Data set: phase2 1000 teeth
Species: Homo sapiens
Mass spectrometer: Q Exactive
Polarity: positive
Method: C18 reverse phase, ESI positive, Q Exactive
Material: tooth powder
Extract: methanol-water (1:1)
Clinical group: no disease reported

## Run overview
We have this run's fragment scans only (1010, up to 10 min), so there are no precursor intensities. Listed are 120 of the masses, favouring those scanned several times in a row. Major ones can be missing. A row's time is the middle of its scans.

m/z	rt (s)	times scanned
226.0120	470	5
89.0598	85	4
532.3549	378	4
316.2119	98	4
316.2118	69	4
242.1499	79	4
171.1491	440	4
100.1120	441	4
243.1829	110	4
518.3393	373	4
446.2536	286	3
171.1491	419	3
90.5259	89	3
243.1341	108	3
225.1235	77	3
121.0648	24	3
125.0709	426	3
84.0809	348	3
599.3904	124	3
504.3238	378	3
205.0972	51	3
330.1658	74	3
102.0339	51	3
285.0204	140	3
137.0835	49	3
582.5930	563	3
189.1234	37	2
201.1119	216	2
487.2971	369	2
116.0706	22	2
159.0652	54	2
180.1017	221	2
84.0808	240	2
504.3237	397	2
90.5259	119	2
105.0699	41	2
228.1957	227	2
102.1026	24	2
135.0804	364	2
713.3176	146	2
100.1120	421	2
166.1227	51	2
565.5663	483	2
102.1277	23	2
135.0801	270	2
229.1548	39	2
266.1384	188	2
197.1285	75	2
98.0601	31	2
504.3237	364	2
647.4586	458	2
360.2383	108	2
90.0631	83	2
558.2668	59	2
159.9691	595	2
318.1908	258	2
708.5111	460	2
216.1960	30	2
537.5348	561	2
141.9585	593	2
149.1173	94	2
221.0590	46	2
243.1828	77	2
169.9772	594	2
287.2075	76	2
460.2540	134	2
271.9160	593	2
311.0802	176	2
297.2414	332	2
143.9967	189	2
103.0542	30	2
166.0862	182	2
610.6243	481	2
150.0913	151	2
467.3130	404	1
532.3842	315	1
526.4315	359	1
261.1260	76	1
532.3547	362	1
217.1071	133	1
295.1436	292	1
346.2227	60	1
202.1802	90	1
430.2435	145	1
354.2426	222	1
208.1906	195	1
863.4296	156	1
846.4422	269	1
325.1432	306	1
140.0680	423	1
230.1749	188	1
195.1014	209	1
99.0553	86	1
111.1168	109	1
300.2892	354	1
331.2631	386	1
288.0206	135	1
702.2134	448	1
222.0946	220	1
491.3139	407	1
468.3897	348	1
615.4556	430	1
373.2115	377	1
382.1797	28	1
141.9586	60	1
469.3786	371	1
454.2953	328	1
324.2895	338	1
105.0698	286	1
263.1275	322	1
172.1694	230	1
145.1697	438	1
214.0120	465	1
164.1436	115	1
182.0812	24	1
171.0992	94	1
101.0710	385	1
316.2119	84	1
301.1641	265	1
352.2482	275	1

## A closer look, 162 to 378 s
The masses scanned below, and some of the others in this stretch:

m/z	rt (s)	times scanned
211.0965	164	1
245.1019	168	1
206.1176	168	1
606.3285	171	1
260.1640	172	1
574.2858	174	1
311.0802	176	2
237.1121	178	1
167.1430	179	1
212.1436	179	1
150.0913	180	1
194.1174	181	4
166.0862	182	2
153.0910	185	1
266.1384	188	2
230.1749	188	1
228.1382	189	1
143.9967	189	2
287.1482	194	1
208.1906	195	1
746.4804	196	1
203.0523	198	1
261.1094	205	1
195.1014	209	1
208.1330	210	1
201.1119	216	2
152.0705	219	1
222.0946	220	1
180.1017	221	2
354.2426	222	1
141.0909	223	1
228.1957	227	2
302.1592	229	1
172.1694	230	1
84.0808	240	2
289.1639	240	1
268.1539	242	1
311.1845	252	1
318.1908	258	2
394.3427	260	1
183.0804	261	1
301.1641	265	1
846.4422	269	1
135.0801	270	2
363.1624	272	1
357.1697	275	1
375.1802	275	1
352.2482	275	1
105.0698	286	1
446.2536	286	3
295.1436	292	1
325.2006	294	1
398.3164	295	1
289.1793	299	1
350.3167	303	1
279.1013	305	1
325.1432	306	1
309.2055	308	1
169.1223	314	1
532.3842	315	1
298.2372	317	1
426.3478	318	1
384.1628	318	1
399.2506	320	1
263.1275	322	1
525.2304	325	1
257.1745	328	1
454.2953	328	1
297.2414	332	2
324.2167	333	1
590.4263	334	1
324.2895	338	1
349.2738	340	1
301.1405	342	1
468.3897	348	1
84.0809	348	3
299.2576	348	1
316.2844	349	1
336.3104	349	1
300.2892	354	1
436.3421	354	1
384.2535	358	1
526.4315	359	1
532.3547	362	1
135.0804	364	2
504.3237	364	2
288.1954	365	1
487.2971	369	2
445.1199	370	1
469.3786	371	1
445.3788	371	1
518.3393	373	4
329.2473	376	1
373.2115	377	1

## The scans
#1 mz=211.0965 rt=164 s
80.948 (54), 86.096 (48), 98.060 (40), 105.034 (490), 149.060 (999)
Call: [M+H]+ of C11H14O4, probably 2-(2-Hydroxyethoxy)ethyl benzoate, O=C(OCCOCCO)c1ccccc1. (p = 0.81). Likely class: Benzene and substituted derivatives.
Structure candidates for C11H14O4 [M+H]+, most likely first:
2-(2-Hydroxyethoxy)ethyl benzoate, O=C(OCCOCCO)c1ccccc1 (0.81)
not listed (0.19)
Annotated peaks:
m/z 105.034 C7H5O+ benzoyl
m/z 149.060 C9H9O2+ (C2H6O2 lost)

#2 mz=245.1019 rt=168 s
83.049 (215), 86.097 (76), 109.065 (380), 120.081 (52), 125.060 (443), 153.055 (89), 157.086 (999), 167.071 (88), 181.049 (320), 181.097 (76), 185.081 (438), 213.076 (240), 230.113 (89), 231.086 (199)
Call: Ion C11H17O6+, likely [M+H]+ of C11H16O6; structure open. (p = 0.95).
Annotated peaks:
m/z 83.049 C5H7O+
m/z 109.065 C7H9O+
m/z 125.060 C7H9O2+
m/z 153.055 C8H9O3+ (C3H8O3 lost)
m/z 157.086 C8H13O3+ (C3H4O3 lost)
m/z 167.071 C9H11O3+ (C2H6O3 lost)
m/z 181.049 C9H9O4+
m/z 185.081 C9H13O4+ (C2H4O2 lost)
m/z 213.076 C10H13O5+ (CH4O lost)
m/z 231.086 C10H15O6+ (CH2 lost)

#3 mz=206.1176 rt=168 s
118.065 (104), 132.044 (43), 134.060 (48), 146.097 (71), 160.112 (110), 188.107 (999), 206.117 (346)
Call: Ion C12H16NO2+, likely [M+H]+ of C12H15NO2; structure open. (p = 0.96).
Annotated peaks:
m/z 118.065 C8H8N+ (C4H8O2 lost)
m/z 132.044 C8H6NO+ (C4H10O lost)
m/z 134.060 C8H8NO+ (C4H8O lost)
m/z 146.097 C10H12N+ (C2H4O2 lost)
m/z 160.112 C11H14N+ (CH2O2 lost)
m/z 188.107 C12H14NO+ (H2O lost)
m/z 206.117 C12H16NO2+ (precursor)

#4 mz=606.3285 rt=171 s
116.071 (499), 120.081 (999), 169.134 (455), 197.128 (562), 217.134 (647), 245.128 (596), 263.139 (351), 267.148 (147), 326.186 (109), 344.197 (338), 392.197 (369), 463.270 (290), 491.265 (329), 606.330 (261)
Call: Ion C33H44N5O6+, likely [M+H]+ of C33H43N5O6; structure open. (p = 1.00). Likely class: Polypeptides.
Structure candidates for C33H43N5O6 [M+H]+, most likely first:
CC(C)C(N)C(=O)N1CCCC1C(=O)NC(Cc1ccccc1)C(=O)NC(Cc1ccccc1)C(=O)N1CCCC1C(=O)O (in silico) (0.22)
not listed (0.78)
Annotated peaks:
m/z 116.071 C5H10NO2+
m/z 120.081 C8H10N+
m/z 169.134 C9H17N2O+
m/z 197.128 C10H17N2O2+
m/z 217.134 C13H17N2O+
m/z 245.128 C14H17N2O2+
m/z 263.139 C14H19N2O3+
m/z 267.148 C15H17N5+•
m/z 326.186 C19H24N3O2+
m/z 344.197 C19H26N3O3+
m/z 392.197 C23H26N3O3+
m/z 463.270 C27H35N4O3+
m/z 491.265 C28H35N4O4+
m/z 606.330 C33H44N5O6+ (precursor)

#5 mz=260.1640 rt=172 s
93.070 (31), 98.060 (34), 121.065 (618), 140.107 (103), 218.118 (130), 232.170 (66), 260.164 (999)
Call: The ion is C16H22NO2+. (p = 0.94).
Annotated peaks:
m/z 93.070 C7H9+
m/z 98.060 C5H8NO+
m/z 121.065 C8H9O+
m/z 140.107 C8H14NO+
m/z 218.118 C13H16NO2+ (C3H6 lost)
m/z 232.170 C15H22NO+ (CO lost)
m/z 260.164 C16H22NO2+ (precursor)

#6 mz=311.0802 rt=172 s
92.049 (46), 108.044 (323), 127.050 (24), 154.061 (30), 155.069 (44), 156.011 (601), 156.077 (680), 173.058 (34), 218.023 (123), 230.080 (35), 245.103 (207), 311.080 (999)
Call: [M+H]+, C12H14N4O4S, O=S(=O)(Nc1cc(OC)nc(OC)n1)c1ccc(N)cc1, Sulfadimethoxine [level 2]. Belongs to Benzenoids > Benzene and substituted derivatives.
Annotated peaks:
m/z 92.049 C6H6N+
m/z 108.044 C6H6NO+
m/z 127.050 C5H7N2O2+
m/z 154.061 C6H8N3O2+
m/z 156.011 C6H6NO2S+
m/z 156.077 C6H10N3O2+
m/z 218.023 C6H8N3O4S+ (C6H7N lost)
m/z 245.103 C12H13N4O2+ (H2O2S lost)
m/z 311.080 C12H15N4O4S+ (precursor)

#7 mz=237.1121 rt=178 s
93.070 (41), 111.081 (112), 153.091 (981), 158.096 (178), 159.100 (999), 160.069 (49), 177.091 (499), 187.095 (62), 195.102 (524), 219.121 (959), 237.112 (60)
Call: Tentative composition C13H17O4+.

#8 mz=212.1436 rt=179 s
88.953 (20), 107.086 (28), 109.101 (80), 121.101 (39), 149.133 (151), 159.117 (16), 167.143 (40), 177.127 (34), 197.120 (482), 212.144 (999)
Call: Ion C15H18N+, likely [M+H]+ of C15H17N; structure open. (p = 0.71).
Annotated peaks:
m/z 107.086 C8H11+
m/z 109.101 C8H13+
m/z 121.101 C9H13+ (C6H5N lost)
m/z 197.120 C14H15N+•
m/z 212.144 C15H18N+ (precursor)

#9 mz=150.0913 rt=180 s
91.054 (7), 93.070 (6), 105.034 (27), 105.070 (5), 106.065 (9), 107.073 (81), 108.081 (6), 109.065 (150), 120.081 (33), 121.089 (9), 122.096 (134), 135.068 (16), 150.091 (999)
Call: The ion is C9H12NO+. (p = 1.00). Likely class: Benzene and substituted derivatives.
Annotated peaks:
m/z 91.054 C7H7+ (C2H5NO lost)
m/z 93.070 C7H9+ (C2H3NO lost)
m/z 105.034 C7H5O+ (C2H7N lost)
m/z 106.065 C7H8N+ (C2H4O lost)
m/z 107.073 C7H9N+•
m/z 108.081 C7H10N+ (C2H2O lost)
m/z 109.065 C7H9O+ (C2H3N lost)
m/z 120.081 C8H10N+ (CH2O lost)
m/z 122.096 C8H12N+ (CO lost)
m/z 135.068 C8H9NO+•
m/z 150.091 C9H12NO+ (precursor)

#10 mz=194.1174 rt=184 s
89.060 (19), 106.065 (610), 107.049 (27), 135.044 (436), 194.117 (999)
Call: Ion C11H16NO2+, likely [M+H]+ of C11H15NO2; structure open. (p = 0.95).
Structure candidates for C11H15NO2 [M+H]+, most likely first:
2-phenyl-2-(propylamino)acetic acid, CCCNC(C(=O)O)c1ccccc1 (0.42)
not listed (0.58)
Annotated peaks:
m/z 106.065 C7H8N+ (C4H8O2 lost)
m/z 107.049 C7H7O+ (C4H9NO lost)
m/z 135.044 C8H7O2+ (C3H9N lost)
m/z 194.117 C11H16NO2+ (precursor)

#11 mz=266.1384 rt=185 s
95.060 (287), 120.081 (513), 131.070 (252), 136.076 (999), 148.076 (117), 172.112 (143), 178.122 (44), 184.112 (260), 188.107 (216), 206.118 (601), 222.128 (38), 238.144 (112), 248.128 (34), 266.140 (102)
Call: The ion is C14H20NO4+. (p = 1.00).
Annotated peaks:
m/z 120.081 C8H10N+
m/z 131.070 C6H11O3+
m/z 136.076 C8H10NO+
m/z 148.076 C9H10NO+
m/z 172.112 C12H14N+ (C2H6O4 lost)
m/z 178.122 C11H16NO+ (C3H4O3 lost)
m/z 184.112 C13H14N+
m/z 188.107 C12H14NO+ (C2H6O3 lost)
m/z 206.118 C12H16NO2+ (C2H4O2 lost)
m/z 238.144 C13H20NO3+ (CO lost)
m/z 266.140 C14H20NO4+ (precursor)

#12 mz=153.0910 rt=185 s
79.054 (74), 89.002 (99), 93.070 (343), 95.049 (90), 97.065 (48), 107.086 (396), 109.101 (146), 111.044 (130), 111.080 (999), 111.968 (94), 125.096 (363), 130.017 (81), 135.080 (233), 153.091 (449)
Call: The ion is C9H13O2+. (p = 1.00).
Annotated peaks:
m/z 79.054 C6H7+ (C3H6O2 lost)
m/z 93.070 C7H9+ (C2H4O2 lost)
m/z 95.049 C6H7O+ (C3H6O lost)
m/z 97.065 C6H9O+ (C3H4O lost)
m/z 107.086 C8H11+ (CH2O2 lost)
m/z 109.101 C8H13+ (CO2 lost)
m/z 111.044 C6H7O2+ (C3H6 lost)
m/z 111.080 C7H11O+ (C2H2O lost)
m/z 125.096 C8H13O+ (CO lost)
m/z 135.080 C9H11O+ (H2O lost)
m/z 153.091 C9H13O2+ (precursor)

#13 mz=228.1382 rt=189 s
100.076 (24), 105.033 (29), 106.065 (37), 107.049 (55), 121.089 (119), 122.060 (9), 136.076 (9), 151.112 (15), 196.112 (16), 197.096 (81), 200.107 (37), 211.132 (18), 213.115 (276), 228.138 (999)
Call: Ion C15H18NO+, likely [M+H]+ of C15H17NO; structure open. (p = 0.94).
Annotated peaks:
m/z 100.076 C5H10NO+
m/z 105.033 C7H5O+
m/z 106.065 C7H8N+
m/z 107.049 C7H7O+
m/z 121.089 C8H11N+•
m/z 151.112 C10H15O+ (C5H3N lost)
m/z 196.112 C14H14N+ (CH4O lost)
m/z 197.096 C14H13O+ (CH5N lost)
m/z 200.107 C13H14NO+ (C2H4 lost)
m/z 213.115 C14H15NO+•
m/z 228.138 C15H18NO+ (precursor)

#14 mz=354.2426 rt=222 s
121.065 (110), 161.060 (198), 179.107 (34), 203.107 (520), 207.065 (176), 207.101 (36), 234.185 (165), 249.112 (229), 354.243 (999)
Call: Tentative composition C23H32NO2+. (p = 0.83).
Structure candidates for C23H31NO2 [M+H]+, most likely first:
CC(C)CCC1(c2cccc(O)c2)CCN(CCc2ccc(O)cc2)C1 (0.11)
CC(C)(C)CC1(c2cccc(O)c2)CCN(CCc2ccc(O)cc2)C1 (0.05)
not listed (0.84)
Annotated peaks:
m/z 121.065 C8H9O+
m/z 161.060 C10H9O2+
m/z 179.107 C11H15O2+
m/z 203.107 C13H15O2+
m/z 234.185 C15H24NO+
m/z 354.243 C23H32NO2+ (precursor)

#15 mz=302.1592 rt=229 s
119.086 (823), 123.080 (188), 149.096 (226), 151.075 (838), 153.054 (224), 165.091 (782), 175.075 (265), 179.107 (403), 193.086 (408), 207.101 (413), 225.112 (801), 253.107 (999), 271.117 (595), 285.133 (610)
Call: Ion C14H24NO6+, likely [M+NH4]+ of C14H20O6; structure open. (p = 0.99).
Structure candidates for C14H20O6 [M+NH4]+, most likely first:
COC(=O)C1C(C)(C(C)=O)C(C(=O)OC)C1(C)C(C)=O (0.07)
C=CC1CC(C(=O)OC)(C(=O)OC)CC1CC(=O)OC (0.04)
not listed (0.89)
Annotated peaks:
m/z 119.086 C9H11+
m/z 123.080 C8H11O+
m/z 149.096 C10H13O+
m/z 151.075 C9H11O2+
m/z 153.054 C8H9O3+
m/z 165.091 C10H13O2+
m/z 175.075 C11H11O2+
m/z 179.107 C11H15O2+
m/z 193.086 C11H13O3+
m/z 207.101 C12H15O3+
m/z 225.112 C12H17O4+ (C2H7NO2 lost)
m/z 253.107 C13H17O5+
m/z 271.117 C13H19O6+ (CH5N lost)
m/z 285.133 C14H21O6+ (NH3 lost)

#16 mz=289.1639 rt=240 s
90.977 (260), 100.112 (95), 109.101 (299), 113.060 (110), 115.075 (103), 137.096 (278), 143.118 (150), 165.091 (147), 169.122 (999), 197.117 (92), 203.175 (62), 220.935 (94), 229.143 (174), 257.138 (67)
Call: Ion C14H25O6+, likely [M+H]+ of C14H24O6; structure open. (p = 0.97). Likely class: Fatty Acyls.
Annotated peaks:
m/z 109.101 C8H13+
m/z 113.060 C6H9O2+
m/z 115.075 C6H11O2+
m/z 137.096 C9H13O+
m/z 169.122 C10H17O2+
m/z 197.117 C11H17O3+ (C3H8O3 lost)
m/z 229.143 C12H21O4+ (C2H4O2 lost)
m/z 257.138 C13H21O5+ (CH4O lost)

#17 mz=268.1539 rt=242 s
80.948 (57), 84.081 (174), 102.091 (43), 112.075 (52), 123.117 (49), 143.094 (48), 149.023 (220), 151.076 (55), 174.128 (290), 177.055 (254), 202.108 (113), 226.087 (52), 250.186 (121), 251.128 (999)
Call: Tentative composition C14H22NO4+. (p = 0.70).
Annotated peaks:
m/z 84.081 C5H10N+
m/z 102.091 C5H12NO+
m/z 112.075 C6H10NO+
m/z 123.117 C9H15+
m/z 151.076 C9H11O2+
m/z 174.128 C12H16N+ (C2H6O4 lost)
m/z 202.108 C9H16NO4+ (C5H6 lost)
m/z 251.128 C14H19O4+ (NH3 lost)

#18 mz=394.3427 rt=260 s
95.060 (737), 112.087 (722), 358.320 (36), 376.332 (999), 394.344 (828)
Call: Ion C23H44N3O2+, likely [M+H]+ of C23H43N3O2; structure open. (p = 0.98). Likely class: Fatty Acyls.
Structure candidates for C23H43N3O2 [M+H]+, most likely first:
CCCCCCC(O)CCCCCCCCCCC(=O)NCCc1c[nH]cn1 (in silico) (0.21)
not listed (0.79)
Annotated peaks:
m/z 95.060 C5H7N2+
m/z 112.087 C5H10N3+
m/z 376.332 C23H42N3O+ (H2O lost)
m/z 394.344 C23H44N3O2+ (precursor)

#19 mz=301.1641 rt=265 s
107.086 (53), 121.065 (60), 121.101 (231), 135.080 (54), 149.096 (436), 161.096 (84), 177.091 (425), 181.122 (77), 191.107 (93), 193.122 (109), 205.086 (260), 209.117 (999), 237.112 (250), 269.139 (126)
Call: Ion C15H25O6+, likely [M+H]+ of C15H24O6; structure open. (p = 0.94).
Annotated peaks:
m/z 107.086 C8H11+
m/z 121.065 C8H9O+
m/z 121.101 C9H13+
m/z 135.080 C9H11O+
m/z 149.096 C10H13O+
m/z 161.096 C11H13O+
m/z 181.122 C11H17O2+
m/z 191.107 C12H15O2+
m/z 193.122 C12H17O2+
m/z 205.086 C12H13O3+
m/z 209.117 C12H17O3+ (C3H8O3 lost)
m/z 237.112 C13H17O4+
m/z 269.139 C14H21O5+ (CH4O lost)

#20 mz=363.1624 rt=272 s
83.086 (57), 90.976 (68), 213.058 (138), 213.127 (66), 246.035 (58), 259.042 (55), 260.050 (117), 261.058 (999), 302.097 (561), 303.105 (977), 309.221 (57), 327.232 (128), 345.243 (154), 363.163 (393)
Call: Tentative formulas, best first: C21H20FN4O+, score 0.72; C20H27O4S+, score 0.26. The first would be C21H19FN4O as [M+H]+. If C21H20FN4O+: assigned product ions: 303.105 C18H12FN4+, 302.097 C20H13FNO+, 213.127 C15H17O+, 213.058 C11H6FN4+, 83.086 C6H11+. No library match.

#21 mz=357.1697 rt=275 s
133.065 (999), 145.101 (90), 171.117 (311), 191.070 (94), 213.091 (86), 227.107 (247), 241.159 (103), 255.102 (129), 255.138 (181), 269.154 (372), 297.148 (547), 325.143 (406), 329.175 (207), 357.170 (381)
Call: The ion is C21H25O5+. (p = 0.99).
Annotated peaks:
m/z 133.065 C9H9O+
m/z 145.101 C11H13+
m/z 171.117 C13H15+
m/z 191.070 C11H11O3+
m/z 213.091 C14H13O2+
m/z 227.107 C15H15O2+
m/z 241.159 C17H21O+
m/z 255.102 C16H15O3+
m/z 255.138 C17H19O2+
m/z 269.154 C18H21O2+ (C3H4O3 lost)
m/z 297.148 C19H21O3+ (C2H4O2 lost)
m/z 325.143 C20H21O4+ (CH4O lost)
m/z 329.175 C20H25O4+ (CO lost)
m/z 357.170 C21H25O5+ (precursor)

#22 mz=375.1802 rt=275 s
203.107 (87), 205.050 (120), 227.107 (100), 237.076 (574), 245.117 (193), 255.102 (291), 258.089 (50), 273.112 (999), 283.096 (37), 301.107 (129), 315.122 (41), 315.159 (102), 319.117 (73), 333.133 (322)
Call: Ion C21H27O6+, likely [M+H]+ of C21H26O6; structure open. (p = 0.93).
Annotated peaks:
m/z 203.107 C13H15O2+
m/z 205.050 C11H9O4+
m/z 227.107 C15H15O2+
m/z 237.076 C12H13O5+
m/z 245.117 C15H17O3+
m/z 255.102 C16H15O3+
m/z 273.112 C16H17O4+
m/z 301.107 C17H17O5+ (C4H10O lost)
m/z 315.122 C18H19O5+ (C3H8O lost)
m/z 315.159 C19H23O4+ (C2H4O2 lost)
m/z 319.117 C17H19O6+ (C4H8 lost)
m/z 333.133 C18H21O6+ (C3H6 lost)

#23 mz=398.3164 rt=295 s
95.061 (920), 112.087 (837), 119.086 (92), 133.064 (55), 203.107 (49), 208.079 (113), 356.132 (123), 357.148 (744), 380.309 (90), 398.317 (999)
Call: Ion C25H40N3O+, likely [M+H]+ of C25H39N3O; structure open. (p = 0.94). Likely class: Fatty Acyls.
Annotated peaks:
m/z 95.061 C5H7N2+
m/z 112.087 C5H10N3+
m/z 119.086 C9H11+
m/z 133.064 C9H9O+
m/z 398.317 C25H40N3O+ (precursor)

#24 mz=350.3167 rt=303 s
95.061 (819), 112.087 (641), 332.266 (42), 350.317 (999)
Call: Ion C21H40N3O+, likely [M+H]+ of C21H39N3O; structure open. (p = 0.99). Likely class: Fatty Acyls.
Annotated peaks:
m/z 95.061 C5H7N2+
m/z 112.087 C5H10N3+
m/z 350.317 C21H40N3O+ (precursor)

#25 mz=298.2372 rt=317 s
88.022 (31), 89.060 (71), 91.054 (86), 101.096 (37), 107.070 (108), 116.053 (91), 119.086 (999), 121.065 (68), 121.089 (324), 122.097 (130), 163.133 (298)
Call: Ion C17H32NO3+, likely [M+NH4]+ of C17H28O3; structure open. (p = 0.90). Likely class: Benzene and substituted derivatives.
Structure candidates for C17H28O3 [M+NH4]+, most likely first:
CCCCOCCOCCOC(C)(C)c1ccccc1 (in silico) (0.14)
not listed (0.86)
Annotated peaks:
m/z 91.054 C7H7+
m/z 107.070 C4H11O3+
m/z 119.086 C9H11+
m/z 121.065 C8H9O+
m/z 163.133 C8H19O3+

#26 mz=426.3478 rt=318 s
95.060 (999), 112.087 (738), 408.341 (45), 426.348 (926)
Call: Ion C27H44N3O+, likely [M+H]+ of C27H43N3O; structure open. (p = 0.92). Likely class: Fatty Acyls.
Annotated peaks:
m/z 95.060 C5H7N2+
m/z 112.087 C5H10N3+
m/z 426.348 C27H44N3O+ (precursor)

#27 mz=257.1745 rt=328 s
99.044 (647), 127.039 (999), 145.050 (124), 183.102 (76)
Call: Ion C14H25O4+, likely [M+H]+ of C14H24O4; structure open. (p = 0.98).
Annotated peaks:
m/z 99.044 C5H7O2+
m/z 127.039 C6H7O3+
m/z 145.050 C6H9O4+
m/z 183.102 C10H15O3+ (C4H10O lost)

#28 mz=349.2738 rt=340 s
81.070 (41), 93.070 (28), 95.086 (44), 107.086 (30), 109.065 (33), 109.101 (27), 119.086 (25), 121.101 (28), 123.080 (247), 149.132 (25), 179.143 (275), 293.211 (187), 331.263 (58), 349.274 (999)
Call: The ion is C22H37O3+. (p = 0.99).
Annotated peaks:
m/z 81.070 C6H9+
m/z 93.070 C7H9+
m/z 95.086 C7H11+
m/z 107.086 C8H11+
m/z 109.065 C7H9O+
m/z 109.101 C8H13+
m/z 119.086 C9H11+
m/z 121.101 C9H13+
m/z 123.080 C8H11O+
m/z 149.132 C11H17+
m/z 179.143 C12H19O+
m/z 293.211 C18H29O3+ (C4H8 lost)
m/z 331.263 C22H35O2+ (H2O lost)
m/z 349.274 C22H37O3+ (precursor)

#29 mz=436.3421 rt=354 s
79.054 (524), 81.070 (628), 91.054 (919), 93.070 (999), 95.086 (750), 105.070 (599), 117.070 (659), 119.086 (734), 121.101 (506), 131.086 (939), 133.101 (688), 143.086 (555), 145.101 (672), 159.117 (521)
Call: The ion is C26H46NO4+. (p = 0.99).
Annotated peaks:
m/z 79.054 C6H7+
m/z 81.070 C6H9+
m/z 91.054 C7H7+
m/z 93.070 C7H9+
m/z 95.086 C7H11+
m/z 105.070 C8H9+
m/z 117.070 C9H9+
m/z 119.086 C9H11+
m/z 121.101 C9H13+
m/z 131.086 C10H11+
m/z 133.101 C10H13+
m/z 143.086 C11H11+
m/z 145.101 C11H13+
m/z 159.117 C12H15+

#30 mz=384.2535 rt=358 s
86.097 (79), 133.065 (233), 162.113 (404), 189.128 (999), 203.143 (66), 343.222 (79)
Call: The ion is C24H34NO3+. (p = 1.00).
Annotated peaks:
m/z 133.065 C9H9O+
m/z 162.113 C7H16NO3+
m/z 189.128 C13H17O+
m/z 203.143 C14H19O+

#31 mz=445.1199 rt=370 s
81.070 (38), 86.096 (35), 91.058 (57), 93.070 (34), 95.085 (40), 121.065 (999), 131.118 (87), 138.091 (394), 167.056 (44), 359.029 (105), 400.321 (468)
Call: Tentative composition C23H20F3N2O2S+. This ion alone may not settle the call. (p = 0.72).
Annotated peaks:
m/z 91.058 C4H11S+
m/z 95.085 C7H11+
m/z 121.065 C8H9O+
m/z 138.091 C8H12NO+

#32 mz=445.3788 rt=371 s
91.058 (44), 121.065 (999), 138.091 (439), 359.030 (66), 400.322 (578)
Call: Ion C28H49N2O2+, likely [M+NH4]+ of C28H45NO2; structure open. (p = 0.81). Likely class: Phenols.
Annotated peaks:
m/z 121.065 C8H9O+
m/z 138.091 C8H12NO+
m/z 400.322 C26H42NO2+ (C2H7N lost)

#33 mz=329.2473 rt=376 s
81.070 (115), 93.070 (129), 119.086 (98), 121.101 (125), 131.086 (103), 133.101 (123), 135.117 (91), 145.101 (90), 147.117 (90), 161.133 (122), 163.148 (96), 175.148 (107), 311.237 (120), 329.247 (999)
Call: The ion is C22H33O2+. (p = 1.00). Likely class: Fatty Acyls.
Annotated peaks:
m/z 81.070 C6H9+
m/z 93.070 C7H9+
m/z 119.086 C9H11+
m/z 121.101 C9H13+
m/z 131.086 C10H11+
m/z 133.101 C10H13+
m/z 135.117 C10H15+
m/z 145.101 C11H13+
m/z 147.117 C11H15+
m/z 161.133 C12H17+
m/z 163.148 C12H19+
m/z 175.148 C13H19+
m/z 311.237 C22H31O+ (H2O lost)
m/z 329.247 C22H33O2+ (precursor)

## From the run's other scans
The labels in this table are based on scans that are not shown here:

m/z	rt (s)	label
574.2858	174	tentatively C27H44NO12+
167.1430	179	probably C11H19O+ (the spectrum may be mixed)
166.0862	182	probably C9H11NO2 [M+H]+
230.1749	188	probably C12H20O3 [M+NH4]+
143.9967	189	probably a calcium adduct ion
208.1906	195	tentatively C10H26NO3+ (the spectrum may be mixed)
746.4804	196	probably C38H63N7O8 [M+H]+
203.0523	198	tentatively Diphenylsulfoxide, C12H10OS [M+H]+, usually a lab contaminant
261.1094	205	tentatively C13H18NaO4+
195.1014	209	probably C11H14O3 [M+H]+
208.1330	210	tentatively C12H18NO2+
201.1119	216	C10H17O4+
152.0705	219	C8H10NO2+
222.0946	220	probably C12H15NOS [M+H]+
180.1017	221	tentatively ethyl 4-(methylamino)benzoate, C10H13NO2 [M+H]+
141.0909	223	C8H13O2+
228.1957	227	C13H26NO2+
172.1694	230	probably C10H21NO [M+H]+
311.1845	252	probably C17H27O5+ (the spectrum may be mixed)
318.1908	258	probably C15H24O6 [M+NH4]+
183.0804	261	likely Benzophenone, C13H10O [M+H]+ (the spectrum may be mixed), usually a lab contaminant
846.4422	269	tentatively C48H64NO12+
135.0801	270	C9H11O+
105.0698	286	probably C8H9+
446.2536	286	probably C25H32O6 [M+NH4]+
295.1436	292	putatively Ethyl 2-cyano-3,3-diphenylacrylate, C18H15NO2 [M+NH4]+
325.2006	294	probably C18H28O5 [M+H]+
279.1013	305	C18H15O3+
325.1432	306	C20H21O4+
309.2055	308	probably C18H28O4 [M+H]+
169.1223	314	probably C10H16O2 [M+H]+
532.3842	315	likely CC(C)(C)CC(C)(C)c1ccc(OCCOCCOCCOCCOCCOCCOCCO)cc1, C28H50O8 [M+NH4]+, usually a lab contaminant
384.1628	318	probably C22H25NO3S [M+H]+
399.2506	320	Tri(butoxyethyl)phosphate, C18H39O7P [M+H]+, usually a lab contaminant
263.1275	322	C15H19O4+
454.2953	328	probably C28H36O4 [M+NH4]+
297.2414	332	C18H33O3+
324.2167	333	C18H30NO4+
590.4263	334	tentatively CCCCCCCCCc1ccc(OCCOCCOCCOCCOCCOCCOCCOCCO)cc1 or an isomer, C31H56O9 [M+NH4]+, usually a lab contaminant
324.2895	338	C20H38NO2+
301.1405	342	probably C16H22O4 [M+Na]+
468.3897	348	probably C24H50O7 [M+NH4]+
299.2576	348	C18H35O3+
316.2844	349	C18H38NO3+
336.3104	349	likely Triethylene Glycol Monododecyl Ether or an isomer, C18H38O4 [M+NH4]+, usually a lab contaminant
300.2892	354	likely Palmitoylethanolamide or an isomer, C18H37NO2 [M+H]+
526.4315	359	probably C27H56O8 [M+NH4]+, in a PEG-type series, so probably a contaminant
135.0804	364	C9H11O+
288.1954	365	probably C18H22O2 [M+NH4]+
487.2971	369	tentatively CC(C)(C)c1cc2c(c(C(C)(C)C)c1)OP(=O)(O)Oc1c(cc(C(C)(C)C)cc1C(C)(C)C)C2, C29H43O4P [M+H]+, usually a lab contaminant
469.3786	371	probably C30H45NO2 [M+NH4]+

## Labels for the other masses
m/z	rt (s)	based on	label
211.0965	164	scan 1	likely 2-(2-Hydroxyethoxy)ethyl benzoate, C11H14O4 [M+H]+, usually a lab contaminant
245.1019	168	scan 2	probably C11H16O6 [M+H]+
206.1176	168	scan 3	probably C12H15NO2 [M+H]+
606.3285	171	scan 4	probably C33H43N5O6 [M+H]+
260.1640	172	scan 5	C16H22NO2+
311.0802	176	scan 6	putatively Sulfadimethoxine, C12H14N4O4S [M+H]+, often an added standard
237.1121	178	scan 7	tentatively C13H17O4+
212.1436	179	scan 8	probably C15H17N [M+H]+
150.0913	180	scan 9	C9H12NO+
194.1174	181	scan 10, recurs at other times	probably C11H15NO2 [M+H]+ (perhaps background, or a peak's tail)
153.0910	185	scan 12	C9H13O2+
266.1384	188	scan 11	C14H20NO4+
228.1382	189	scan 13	probably C15H17NO [M+H]+
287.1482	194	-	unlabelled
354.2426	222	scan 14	tentatively C23H32NO2+
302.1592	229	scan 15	probably C14H20O6 [M+NH4]+
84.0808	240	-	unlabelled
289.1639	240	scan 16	probably C14H24O6 [M+H]+
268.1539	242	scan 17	tentatively C14H22NO4+
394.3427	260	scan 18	probably C23H43N3O2 [M+H]+
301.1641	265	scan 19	probably C15H24O6 [M+H]+
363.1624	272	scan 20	unlabelled
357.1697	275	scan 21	C21H25O5+
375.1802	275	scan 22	probably C21H26O6 [M+H]+
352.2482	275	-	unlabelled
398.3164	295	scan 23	probably C25H39N3O [M+H]+
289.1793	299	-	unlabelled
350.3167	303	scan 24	probably C21H39N3O [M+H]+
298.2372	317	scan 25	probably C17H28O3 [M+NH4]+
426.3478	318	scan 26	probably C27H43N3O [M+H]+
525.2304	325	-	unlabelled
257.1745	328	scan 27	probably C14H24O4 [M+H]+
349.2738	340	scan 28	C22H37O3+
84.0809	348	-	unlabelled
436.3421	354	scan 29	C26H46NO4+
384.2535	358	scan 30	C24H34NO3+
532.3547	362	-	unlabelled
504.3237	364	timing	probably [M+NH4]+ of the molecule that gives 487.2971 (C29H43O4P), usually a lab contaminant
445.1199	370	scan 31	tentatively C23H20F3N2O2S+
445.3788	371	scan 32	probably C28H45NO2 [M+NH4]+
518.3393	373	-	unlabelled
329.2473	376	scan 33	C22H33O2+
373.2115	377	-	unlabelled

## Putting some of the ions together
- At 369 s, 2 masses probably come from one molecule, tentatively CC(C)(C)c1cc2c(c(C(C)(C)C)c1)OP(=O)(O)Oc1c(cc(C(C)(C)C)cc1C(C)(C)C)C2 (C29H43O4P), usually a lab contaminant: 487.2971 [M+H]+ and 504.3237 [M+NH4]+.